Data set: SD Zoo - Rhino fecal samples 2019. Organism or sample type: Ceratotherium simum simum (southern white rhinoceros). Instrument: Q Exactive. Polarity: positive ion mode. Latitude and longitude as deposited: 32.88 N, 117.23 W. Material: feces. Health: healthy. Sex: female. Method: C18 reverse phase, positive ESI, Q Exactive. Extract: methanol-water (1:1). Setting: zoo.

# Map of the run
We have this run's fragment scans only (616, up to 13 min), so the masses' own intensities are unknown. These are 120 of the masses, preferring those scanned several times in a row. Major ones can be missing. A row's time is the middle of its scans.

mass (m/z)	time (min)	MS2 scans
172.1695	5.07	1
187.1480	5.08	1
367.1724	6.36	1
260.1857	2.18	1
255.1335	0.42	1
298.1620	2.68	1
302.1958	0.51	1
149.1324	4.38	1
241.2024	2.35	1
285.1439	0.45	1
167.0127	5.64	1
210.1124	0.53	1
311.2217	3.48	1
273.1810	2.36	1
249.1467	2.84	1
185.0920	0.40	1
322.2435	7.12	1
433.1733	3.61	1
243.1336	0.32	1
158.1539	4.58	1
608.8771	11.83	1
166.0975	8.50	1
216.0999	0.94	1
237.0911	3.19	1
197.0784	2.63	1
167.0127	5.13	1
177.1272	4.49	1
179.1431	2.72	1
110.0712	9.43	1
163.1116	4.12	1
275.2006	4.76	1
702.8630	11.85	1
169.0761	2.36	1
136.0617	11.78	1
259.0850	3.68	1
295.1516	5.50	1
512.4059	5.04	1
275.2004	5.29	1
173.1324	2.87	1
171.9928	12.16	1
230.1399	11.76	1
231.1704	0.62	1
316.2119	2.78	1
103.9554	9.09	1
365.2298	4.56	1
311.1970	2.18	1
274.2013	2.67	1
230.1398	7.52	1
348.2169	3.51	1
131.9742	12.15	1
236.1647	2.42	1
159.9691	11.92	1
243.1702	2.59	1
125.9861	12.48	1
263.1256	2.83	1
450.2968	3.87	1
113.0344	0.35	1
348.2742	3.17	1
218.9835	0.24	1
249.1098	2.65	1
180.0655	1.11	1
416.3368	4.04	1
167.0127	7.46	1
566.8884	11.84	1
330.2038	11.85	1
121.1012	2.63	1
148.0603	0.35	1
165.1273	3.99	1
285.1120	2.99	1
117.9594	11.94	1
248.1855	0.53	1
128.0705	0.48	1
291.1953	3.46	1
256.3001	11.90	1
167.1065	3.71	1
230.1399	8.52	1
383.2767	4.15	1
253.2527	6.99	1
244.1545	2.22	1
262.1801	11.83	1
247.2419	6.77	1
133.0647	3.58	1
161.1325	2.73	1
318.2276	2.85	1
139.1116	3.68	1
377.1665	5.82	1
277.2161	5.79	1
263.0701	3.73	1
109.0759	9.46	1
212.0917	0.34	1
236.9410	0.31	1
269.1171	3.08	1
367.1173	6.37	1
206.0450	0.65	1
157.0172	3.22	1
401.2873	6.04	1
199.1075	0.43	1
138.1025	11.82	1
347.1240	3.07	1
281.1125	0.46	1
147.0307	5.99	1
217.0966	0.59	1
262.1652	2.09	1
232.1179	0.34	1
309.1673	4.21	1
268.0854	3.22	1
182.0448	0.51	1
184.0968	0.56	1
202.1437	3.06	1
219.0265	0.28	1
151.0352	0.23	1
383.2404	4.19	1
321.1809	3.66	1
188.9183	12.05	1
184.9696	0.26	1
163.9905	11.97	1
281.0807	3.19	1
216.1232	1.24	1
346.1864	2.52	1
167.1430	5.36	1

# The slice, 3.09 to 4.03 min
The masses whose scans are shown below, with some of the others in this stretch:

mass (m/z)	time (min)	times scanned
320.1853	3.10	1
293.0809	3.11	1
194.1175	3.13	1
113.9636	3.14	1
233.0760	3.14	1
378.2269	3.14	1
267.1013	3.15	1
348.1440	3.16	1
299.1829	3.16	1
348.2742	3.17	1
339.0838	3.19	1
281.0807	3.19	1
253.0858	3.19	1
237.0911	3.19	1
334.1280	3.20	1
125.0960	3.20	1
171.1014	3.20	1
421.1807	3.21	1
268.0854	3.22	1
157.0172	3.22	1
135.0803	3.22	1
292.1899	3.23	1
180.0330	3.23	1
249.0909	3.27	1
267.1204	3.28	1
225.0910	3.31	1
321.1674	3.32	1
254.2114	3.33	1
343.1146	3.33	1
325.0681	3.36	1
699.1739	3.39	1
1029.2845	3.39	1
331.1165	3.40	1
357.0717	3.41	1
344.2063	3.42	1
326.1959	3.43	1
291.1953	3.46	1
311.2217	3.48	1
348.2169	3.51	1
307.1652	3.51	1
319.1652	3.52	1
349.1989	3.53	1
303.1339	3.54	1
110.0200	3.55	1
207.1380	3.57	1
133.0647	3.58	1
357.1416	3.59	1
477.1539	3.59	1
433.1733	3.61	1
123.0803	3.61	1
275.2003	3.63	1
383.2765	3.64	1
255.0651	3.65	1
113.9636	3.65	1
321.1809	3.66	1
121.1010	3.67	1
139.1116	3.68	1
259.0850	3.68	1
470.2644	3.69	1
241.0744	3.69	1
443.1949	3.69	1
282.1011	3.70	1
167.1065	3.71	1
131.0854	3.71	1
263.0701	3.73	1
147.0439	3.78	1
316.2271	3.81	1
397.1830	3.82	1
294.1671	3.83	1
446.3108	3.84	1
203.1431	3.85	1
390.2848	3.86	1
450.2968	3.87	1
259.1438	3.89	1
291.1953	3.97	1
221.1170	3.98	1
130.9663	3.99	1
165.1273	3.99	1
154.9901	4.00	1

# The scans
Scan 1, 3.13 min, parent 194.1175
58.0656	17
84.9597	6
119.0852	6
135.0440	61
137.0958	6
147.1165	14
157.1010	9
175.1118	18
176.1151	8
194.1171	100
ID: Ion C11H16NO2+, likely [M+H]+ of C11H15NO2; structure open.
Peaks:
- 58.0656 = C3H8N+
- 119.0852 = C9H11+
- 135.0440 = C8H7O2+
- 137.0958 = C9H13O+
- 194.1171 = C11H16NO2+ precursor

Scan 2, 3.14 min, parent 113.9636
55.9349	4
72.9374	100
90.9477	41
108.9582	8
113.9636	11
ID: Reads as iron adduct ion (FeC2H4NO+).

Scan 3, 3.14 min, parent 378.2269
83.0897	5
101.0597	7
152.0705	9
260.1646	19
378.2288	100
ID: Best ion formula, uncertain: C21H32NO5+.
Peaks:
- 101.0597 = C5H9O2+
- 152.0705 = C8H10NO2+
- 260.1646 = C16H22NO2+
- 378.2288 = C21H32NO5+ precursor
Chance of each structure for C21H31NO5 [M+H]+:
- 0.27 CN(CC(O)c1ccc(OC(=O)C2CCCCC2)cc1)C(=O)OC(C)(C)C
- 0.73 none of these

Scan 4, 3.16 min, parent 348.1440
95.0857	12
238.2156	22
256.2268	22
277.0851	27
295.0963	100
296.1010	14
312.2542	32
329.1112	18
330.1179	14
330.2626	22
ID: Ion C18H22NO6+, likely [M+NH4]+ of C18H18O6; structure open.
Peaks:
- 95.0857 = C7H11+
- 277.0851 = C18H13O3+
- 295.0963 = C18H15O4+
Chance of each structure for C18H18O6 [M+NH4]+:
- 0.12 O=C(O)CCc1ccc(O)c(-c2cc(CCC(=O)O)ccc2O)c1
- 0.88 none of these

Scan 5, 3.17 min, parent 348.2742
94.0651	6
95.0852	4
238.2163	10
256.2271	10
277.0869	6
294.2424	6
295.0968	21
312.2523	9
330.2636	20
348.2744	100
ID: Ion C18H38NO5+, likely [M+H]+ of C18H37NO5; structure open.
Peaks:
- 94.0651 = C6H8N+
- 95.0852 = C7H11+
- 238.2163 = C15H28NO+
- 256.2271 = C15H30NO2+
- 294.2424 = C18H32NO2+
- 330.2636 = C18H36NO4+
- 348.2744 = C18H38NO5+ precursor
Chance of each structure for C18H37NO5 [M+H]+:
- 0.18 OCCCCCCCCCCCCC(O)C1NC(CO)C(O)C1O
- 0.13 Broussonetine M, OCCCC(O)CCCCCCCCCC1NC(CO)C(O)C1O
- 0.08 OCCCCC(O)CCCCCCCCC1NC(CO)C(O)C1O
- 0.61 none of these

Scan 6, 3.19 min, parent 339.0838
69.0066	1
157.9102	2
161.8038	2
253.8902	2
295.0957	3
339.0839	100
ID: Best ion formula, uncertain: C17H16NaO6+.

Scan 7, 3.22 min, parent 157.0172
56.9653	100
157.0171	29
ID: Reads as inorganic or metal-containing ion.

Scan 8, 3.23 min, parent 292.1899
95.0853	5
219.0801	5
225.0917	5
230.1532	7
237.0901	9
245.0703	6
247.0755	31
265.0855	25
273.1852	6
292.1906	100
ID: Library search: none. No formula scored well. Low-mass fragments fit 95.0853 C7H11+.

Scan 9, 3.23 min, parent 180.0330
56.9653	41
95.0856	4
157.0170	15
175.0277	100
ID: Reads as calcium adduct ion (CaC7H10NO2+).

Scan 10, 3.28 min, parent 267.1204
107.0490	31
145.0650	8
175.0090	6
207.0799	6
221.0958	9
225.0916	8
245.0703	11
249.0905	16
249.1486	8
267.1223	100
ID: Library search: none. No formula scored well.

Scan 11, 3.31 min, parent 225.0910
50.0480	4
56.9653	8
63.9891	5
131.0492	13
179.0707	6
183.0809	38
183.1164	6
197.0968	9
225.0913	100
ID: Ion C15H13O2+, likely [M+H]+ of C15H12O2; structure open.
Peaks:
- 131.0492 = C9H7O+
- 183.0809 = C13H11O+
- 197.0968 = C14H13O+
- 225.0913 = C15H13O2+ precursor
Chance of each structure for C15H12O2 [M+H]+:
- 0.06 Flavanone, O=C1CC(c2ccccc2)Oc2ccccc21
- 0.05 4-phenyl-3,4-dihydrochromen-2-one, O=C1CC(c2ccccc2)c2ccccc2O1
- 0.89 none of these

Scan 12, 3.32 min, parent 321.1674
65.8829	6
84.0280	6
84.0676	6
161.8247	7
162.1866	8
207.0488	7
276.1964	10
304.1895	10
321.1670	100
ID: Best ion formula, uncertain: C16H26NaO5+. A better scan would help confirm this.

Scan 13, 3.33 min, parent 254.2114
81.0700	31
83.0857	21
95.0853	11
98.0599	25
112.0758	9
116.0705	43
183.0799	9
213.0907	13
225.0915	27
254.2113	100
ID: Ion formula C15H28NO2+; adduct and structure open.
Peaks:
- 81.0700 = C6H9+
- 83.0857 = C6H11+
- 95.0853 = C7H11+
- 98.0599 = C5H8NO+
- 112.0758 = C6H10NO+
- 116.0705 = C5H10NO2+
- 254.2113 = C15H28NO2+ precursor

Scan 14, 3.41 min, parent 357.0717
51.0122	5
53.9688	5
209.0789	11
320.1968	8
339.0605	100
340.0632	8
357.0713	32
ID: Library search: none. Candidate ion formulas, none certain: C14H19ClNaO7+ 0.25. Losses from the precursor: H2O to 339.0605.

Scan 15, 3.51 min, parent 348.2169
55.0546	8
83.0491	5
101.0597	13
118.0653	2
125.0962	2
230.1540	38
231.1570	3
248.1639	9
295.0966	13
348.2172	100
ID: Best ion formula, uncertain: C20H30NO4+.
Peaks:
- 55.0546 = C4H7+
- 83.0491 = C5H7O+
- 101.0597 = C5H9O2+
- 118.0653 = C8H8N+
- 125.0962 = C8H13O+
- 230.1540 = C15H20NO+
- 248.1639 = C15H22NO2+
- 348.2172 = C20H30NO4+ precursor
Chance of each structure for C20H30NO4 [M]+:
- 0.13 O=C(O)CCCCCCCC=Cc1cccc[n+]1CCCCC(=O)O (in silico)
- 0.04 O=C(O)CCCCCCCC=Cc1ccc[n+](CCCCC(=O)O)c1 (in silico)
- 0.83 none of these

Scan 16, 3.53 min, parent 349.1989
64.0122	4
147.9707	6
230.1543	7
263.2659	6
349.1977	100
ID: Best ion formula, uncertain: C18H30NaO5+. Another ion of the same compound would help confirm this.

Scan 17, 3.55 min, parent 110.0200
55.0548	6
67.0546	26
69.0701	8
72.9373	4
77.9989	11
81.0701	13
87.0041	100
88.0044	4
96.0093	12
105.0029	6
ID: Reads as inorganic or metal-containing ion. A better scan would help confirm this.

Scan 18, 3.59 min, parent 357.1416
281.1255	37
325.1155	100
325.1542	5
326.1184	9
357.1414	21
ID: Ion C17H22N2NaO5+, likely [M+Na]+ of C17H22N2O5; structure open. Class: Carboxylic acids and derivatives.
Peaks:
- 281.1255 = C15H18N2NaO2+
- 325.1155 = C16H18N2NaO4+
- 357.1414 = C17H22N2NaO5+ precursor

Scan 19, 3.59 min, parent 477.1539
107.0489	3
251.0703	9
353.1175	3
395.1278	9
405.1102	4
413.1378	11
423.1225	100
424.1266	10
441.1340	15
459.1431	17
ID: Ion C27H25O8+, likely [M+H]+ of C27H24O8; structure open.
Peaks:
- 251.0703 = C16H11O3+
- 395.1278 = C26H19O4+
- 413.1378 = C26H21O5+
- 423.1225 = C27H19O5+
- 441.1340 = C27H21O6+
- 459.1431 = C27H23O7+

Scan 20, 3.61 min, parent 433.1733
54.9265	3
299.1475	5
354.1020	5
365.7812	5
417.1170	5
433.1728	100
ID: Best ion formula, uncertain: C23H26N2NaO5+. A better scan would help confirm this.

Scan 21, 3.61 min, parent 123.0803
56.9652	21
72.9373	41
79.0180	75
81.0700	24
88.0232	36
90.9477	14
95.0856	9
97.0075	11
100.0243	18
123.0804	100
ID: Ion C8H11O+, likely [M+H]+ of C8H10O; structure open.

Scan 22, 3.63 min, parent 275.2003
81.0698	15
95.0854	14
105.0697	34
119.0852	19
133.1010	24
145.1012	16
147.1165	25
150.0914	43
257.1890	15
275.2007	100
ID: Ion formula C18H27O2+; adduct and structure open.
Peaks:
- 81.0698 = C6H9+
- 95.0854 = C7H11+
- 105.0697 = C8H9+
- 119.0852 = C9H11+
- 133.1010 = C10H13+
- 145.1012 = C11H13+
- 147.1165 = C11H15+
- 275.2007 = C18H27O2+ precursor

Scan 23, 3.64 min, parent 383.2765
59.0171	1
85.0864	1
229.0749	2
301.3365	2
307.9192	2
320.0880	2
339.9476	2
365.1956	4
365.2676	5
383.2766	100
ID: Best ion formula, uncertain: C20H40NaO5+. A better scan would help confirm this.

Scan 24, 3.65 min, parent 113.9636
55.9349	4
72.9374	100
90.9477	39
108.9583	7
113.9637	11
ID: Reads as iron adduct ion (FeC2H4NO+).

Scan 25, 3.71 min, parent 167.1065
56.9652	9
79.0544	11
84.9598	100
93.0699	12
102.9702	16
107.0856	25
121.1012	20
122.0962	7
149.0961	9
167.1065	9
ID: Ion C10H15O2+, likely [M+H]+ of C10H14O2; structure open. Some main peaks are unassigned, so the spectrum may be mixed.

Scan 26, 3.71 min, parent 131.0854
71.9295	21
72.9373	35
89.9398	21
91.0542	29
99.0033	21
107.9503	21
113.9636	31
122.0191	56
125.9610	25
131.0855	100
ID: Best ion formula, uncertain: C10H11+. Some main peaks are unassigned, so the spectrum may be mixed.

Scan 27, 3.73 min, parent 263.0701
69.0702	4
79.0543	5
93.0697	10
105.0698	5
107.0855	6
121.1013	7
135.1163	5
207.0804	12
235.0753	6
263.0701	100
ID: Best ion formula, uncertain: C17H11O3+.

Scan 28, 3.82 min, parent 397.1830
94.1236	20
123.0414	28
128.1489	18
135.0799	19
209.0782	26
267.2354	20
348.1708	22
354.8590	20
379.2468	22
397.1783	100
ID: Best ion formula, uncertain: C18H30NaO8+.

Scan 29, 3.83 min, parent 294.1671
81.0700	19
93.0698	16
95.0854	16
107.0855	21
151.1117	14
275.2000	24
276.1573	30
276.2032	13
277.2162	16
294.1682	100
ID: Best ion formula, uncertain: C14H25NNaO4+. Another ion of the same compound would help confirm this.
Peaks:
- 81.0700 = C6H9+
- 93.0698 = C7H9+
- 95.0854 = C7H11+
- 107.0855 = C8H11+
- 151.1117 = C10H15O+
- 276.1573 = C14H23NNaO3+
- 294.1682 = C14H25NNaO4+ precursor

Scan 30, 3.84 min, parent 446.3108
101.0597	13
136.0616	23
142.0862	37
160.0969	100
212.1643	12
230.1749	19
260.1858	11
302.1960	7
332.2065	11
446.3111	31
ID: Best ion formula, uncertain: C23H44NO7+.
Peaks:
- 101.0597 = C5H9O2+
- 142.0862 = C7H12NO2+
- 160.0969 = C7H14NO3+
- 212.1643 = C12H22NO2+
- 230.1749 = C12H24NO3+
- 260.1858 = C13H26NO4+
- 302.1960 = C15H28NO5+
- 332.2065 = C16H30NO6+
- 446.3111 = C23H44NO7+ precursor
Chance of each structure for C23H43NO7 [M+H]+:
- 0.33 CCC1CCC(C)C(OC2C(C)CC(C)C(OC3OCC(C)(O)C(NC)C3O)C2O)O1
- 0.67 none of these

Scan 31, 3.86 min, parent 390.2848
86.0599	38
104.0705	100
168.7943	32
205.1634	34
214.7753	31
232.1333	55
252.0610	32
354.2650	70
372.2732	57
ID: Best ion formula, uncertain: C20H40NO6+.

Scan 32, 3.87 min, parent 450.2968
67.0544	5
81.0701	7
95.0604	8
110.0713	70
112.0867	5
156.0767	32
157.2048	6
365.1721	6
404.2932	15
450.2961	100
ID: Ion C24H40N3O5+, likely [M+H]+ of C24H39N3O5; structure open. Class: Carboxylic acids and derivatives.
Peaks:
- 67.0544 = C5H7+
- 81.0701 = C6H9+
- 95.0604 = C5H7N2+
- 110.0713 = C5H8N3+
- 112.0867 = C5H10N3+
- 156.0767 = C6H10N3O2+
- 450.2961 = C24H40N3O5+ precursor

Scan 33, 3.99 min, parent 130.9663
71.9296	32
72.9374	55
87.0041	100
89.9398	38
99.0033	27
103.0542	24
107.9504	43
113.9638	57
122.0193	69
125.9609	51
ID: Reads as iron adduct ion (FeC2H5NO2+).

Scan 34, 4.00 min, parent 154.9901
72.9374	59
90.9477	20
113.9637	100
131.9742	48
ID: Reads as inorganic or metal-containing ion.

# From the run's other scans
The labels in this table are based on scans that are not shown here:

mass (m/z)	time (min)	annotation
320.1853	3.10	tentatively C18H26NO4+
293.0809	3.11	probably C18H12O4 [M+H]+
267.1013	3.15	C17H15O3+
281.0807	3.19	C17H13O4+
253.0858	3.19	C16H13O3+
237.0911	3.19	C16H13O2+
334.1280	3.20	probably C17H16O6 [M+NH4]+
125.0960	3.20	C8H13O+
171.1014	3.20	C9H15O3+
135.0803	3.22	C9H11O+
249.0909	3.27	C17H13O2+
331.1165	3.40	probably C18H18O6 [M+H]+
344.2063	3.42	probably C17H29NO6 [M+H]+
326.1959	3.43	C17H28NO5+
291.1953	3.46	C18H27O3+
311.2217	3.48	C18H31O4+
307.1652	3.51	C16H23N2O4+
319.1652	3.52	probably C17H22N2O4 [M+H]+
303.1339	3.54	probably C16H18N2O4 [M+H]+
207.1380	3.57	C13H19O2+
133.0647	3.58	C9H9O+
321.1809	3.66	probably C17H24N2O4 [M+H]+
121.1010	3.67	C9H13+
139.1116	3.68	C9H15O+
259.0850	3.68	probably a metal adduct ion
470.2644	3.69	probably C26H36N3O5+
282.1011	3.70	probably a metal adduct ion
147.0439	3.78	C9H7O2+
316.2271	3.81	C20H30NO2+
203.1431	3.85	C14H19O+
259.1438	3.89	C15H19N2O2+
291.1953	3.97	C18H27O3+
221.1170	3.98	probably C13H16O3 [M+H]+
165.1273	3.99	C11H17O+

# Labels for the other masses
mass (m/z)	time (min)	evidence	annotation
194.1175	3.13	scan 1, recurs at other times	probably C11H15NO2 [M+H]+ (perhaps background, or a peak's tail)
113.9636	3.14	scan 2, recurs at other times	probably an iron adduct ion (perhaps background, or a peak's tail)
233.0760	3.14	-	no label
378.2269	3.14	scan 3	tentatively C21H32NO5+
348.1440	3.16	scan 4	probably C18H18O6 [M+NH4]+
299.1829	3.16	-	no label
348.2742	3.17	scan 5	probably C18H37NO5 [M+H]+
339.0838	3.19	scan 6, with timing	probably [M+Na]+ of the molecule that gives 334.1280 (C17H16O6)
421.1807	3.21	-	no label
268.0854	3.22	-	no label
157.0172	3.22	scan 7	probably an inorganic or metal-containing ion
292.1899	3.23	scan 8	no label
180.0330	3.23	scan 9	probably a calcium adduct ion
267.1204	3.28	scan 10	no label
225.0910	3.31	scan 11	probably C15H12O2 [M+H]+
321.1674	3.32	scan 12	tentatively C16H26NaO5+
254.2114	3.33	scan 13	C15H28NO2+
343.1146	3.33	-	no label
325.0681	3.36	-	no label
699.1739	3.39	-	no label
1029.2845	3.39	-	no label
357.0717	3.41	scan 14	no label
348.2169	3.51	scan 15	tentatively C20H30NO4+
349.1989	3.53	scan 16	tentatively C18H30NaO5+
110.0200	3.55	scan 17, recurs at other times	probably an inorganic or metal-containing ion (perhaps background, or a peak's tail)
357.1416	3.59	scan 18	probably C17H22N2O5 [M+Na]+
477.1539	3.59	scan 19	probably C27H24O8 [M+H]+
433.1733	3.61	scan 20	tentatively C23H26N2NaO5+
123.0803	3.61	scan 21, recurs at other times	probably C8H10O [M+H]+ (perhaps background, or a peak's tail)
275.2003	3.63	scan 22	C18H27O2+
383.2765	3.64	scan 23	tentatively C20H40NaO5+
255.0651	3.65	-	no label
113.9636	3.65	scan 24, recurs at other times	probably an iron adduct ion (perhaps background, or a peak's tail)
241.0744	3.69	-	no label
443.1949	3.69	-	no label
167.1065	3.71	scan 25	probably C10H14O2 [M+H]+ (the spectrum may be mixed)
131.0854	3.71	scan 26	tentatively C10H11+ (the spectrum may be mixed)
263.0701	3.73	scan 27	tentatively C17H11O3+
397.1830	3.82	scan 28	tentatively C18H30NaO8+
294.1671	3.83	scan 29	tentatively C14H25NNaO4+
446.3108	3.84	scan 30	tentatively C23H44NO7+
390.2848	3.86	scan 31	tentatively C20H40NO6+
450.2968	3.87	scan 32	probably C24H39N3O5 [M+H]+
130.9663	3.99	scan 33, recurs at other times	probably an iron adduct ion (perhaps background, or a peak's tail)
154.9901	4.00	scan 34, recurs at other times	probably an inorganic or metal-containing ion (perhaps background, or a peak's tail)

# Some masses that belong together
- At 3.20 min, 2 masses probably come from one molecule, C17H16O6: 334.1280 [M+NH4]+ and 339.0838 [M+Na]+.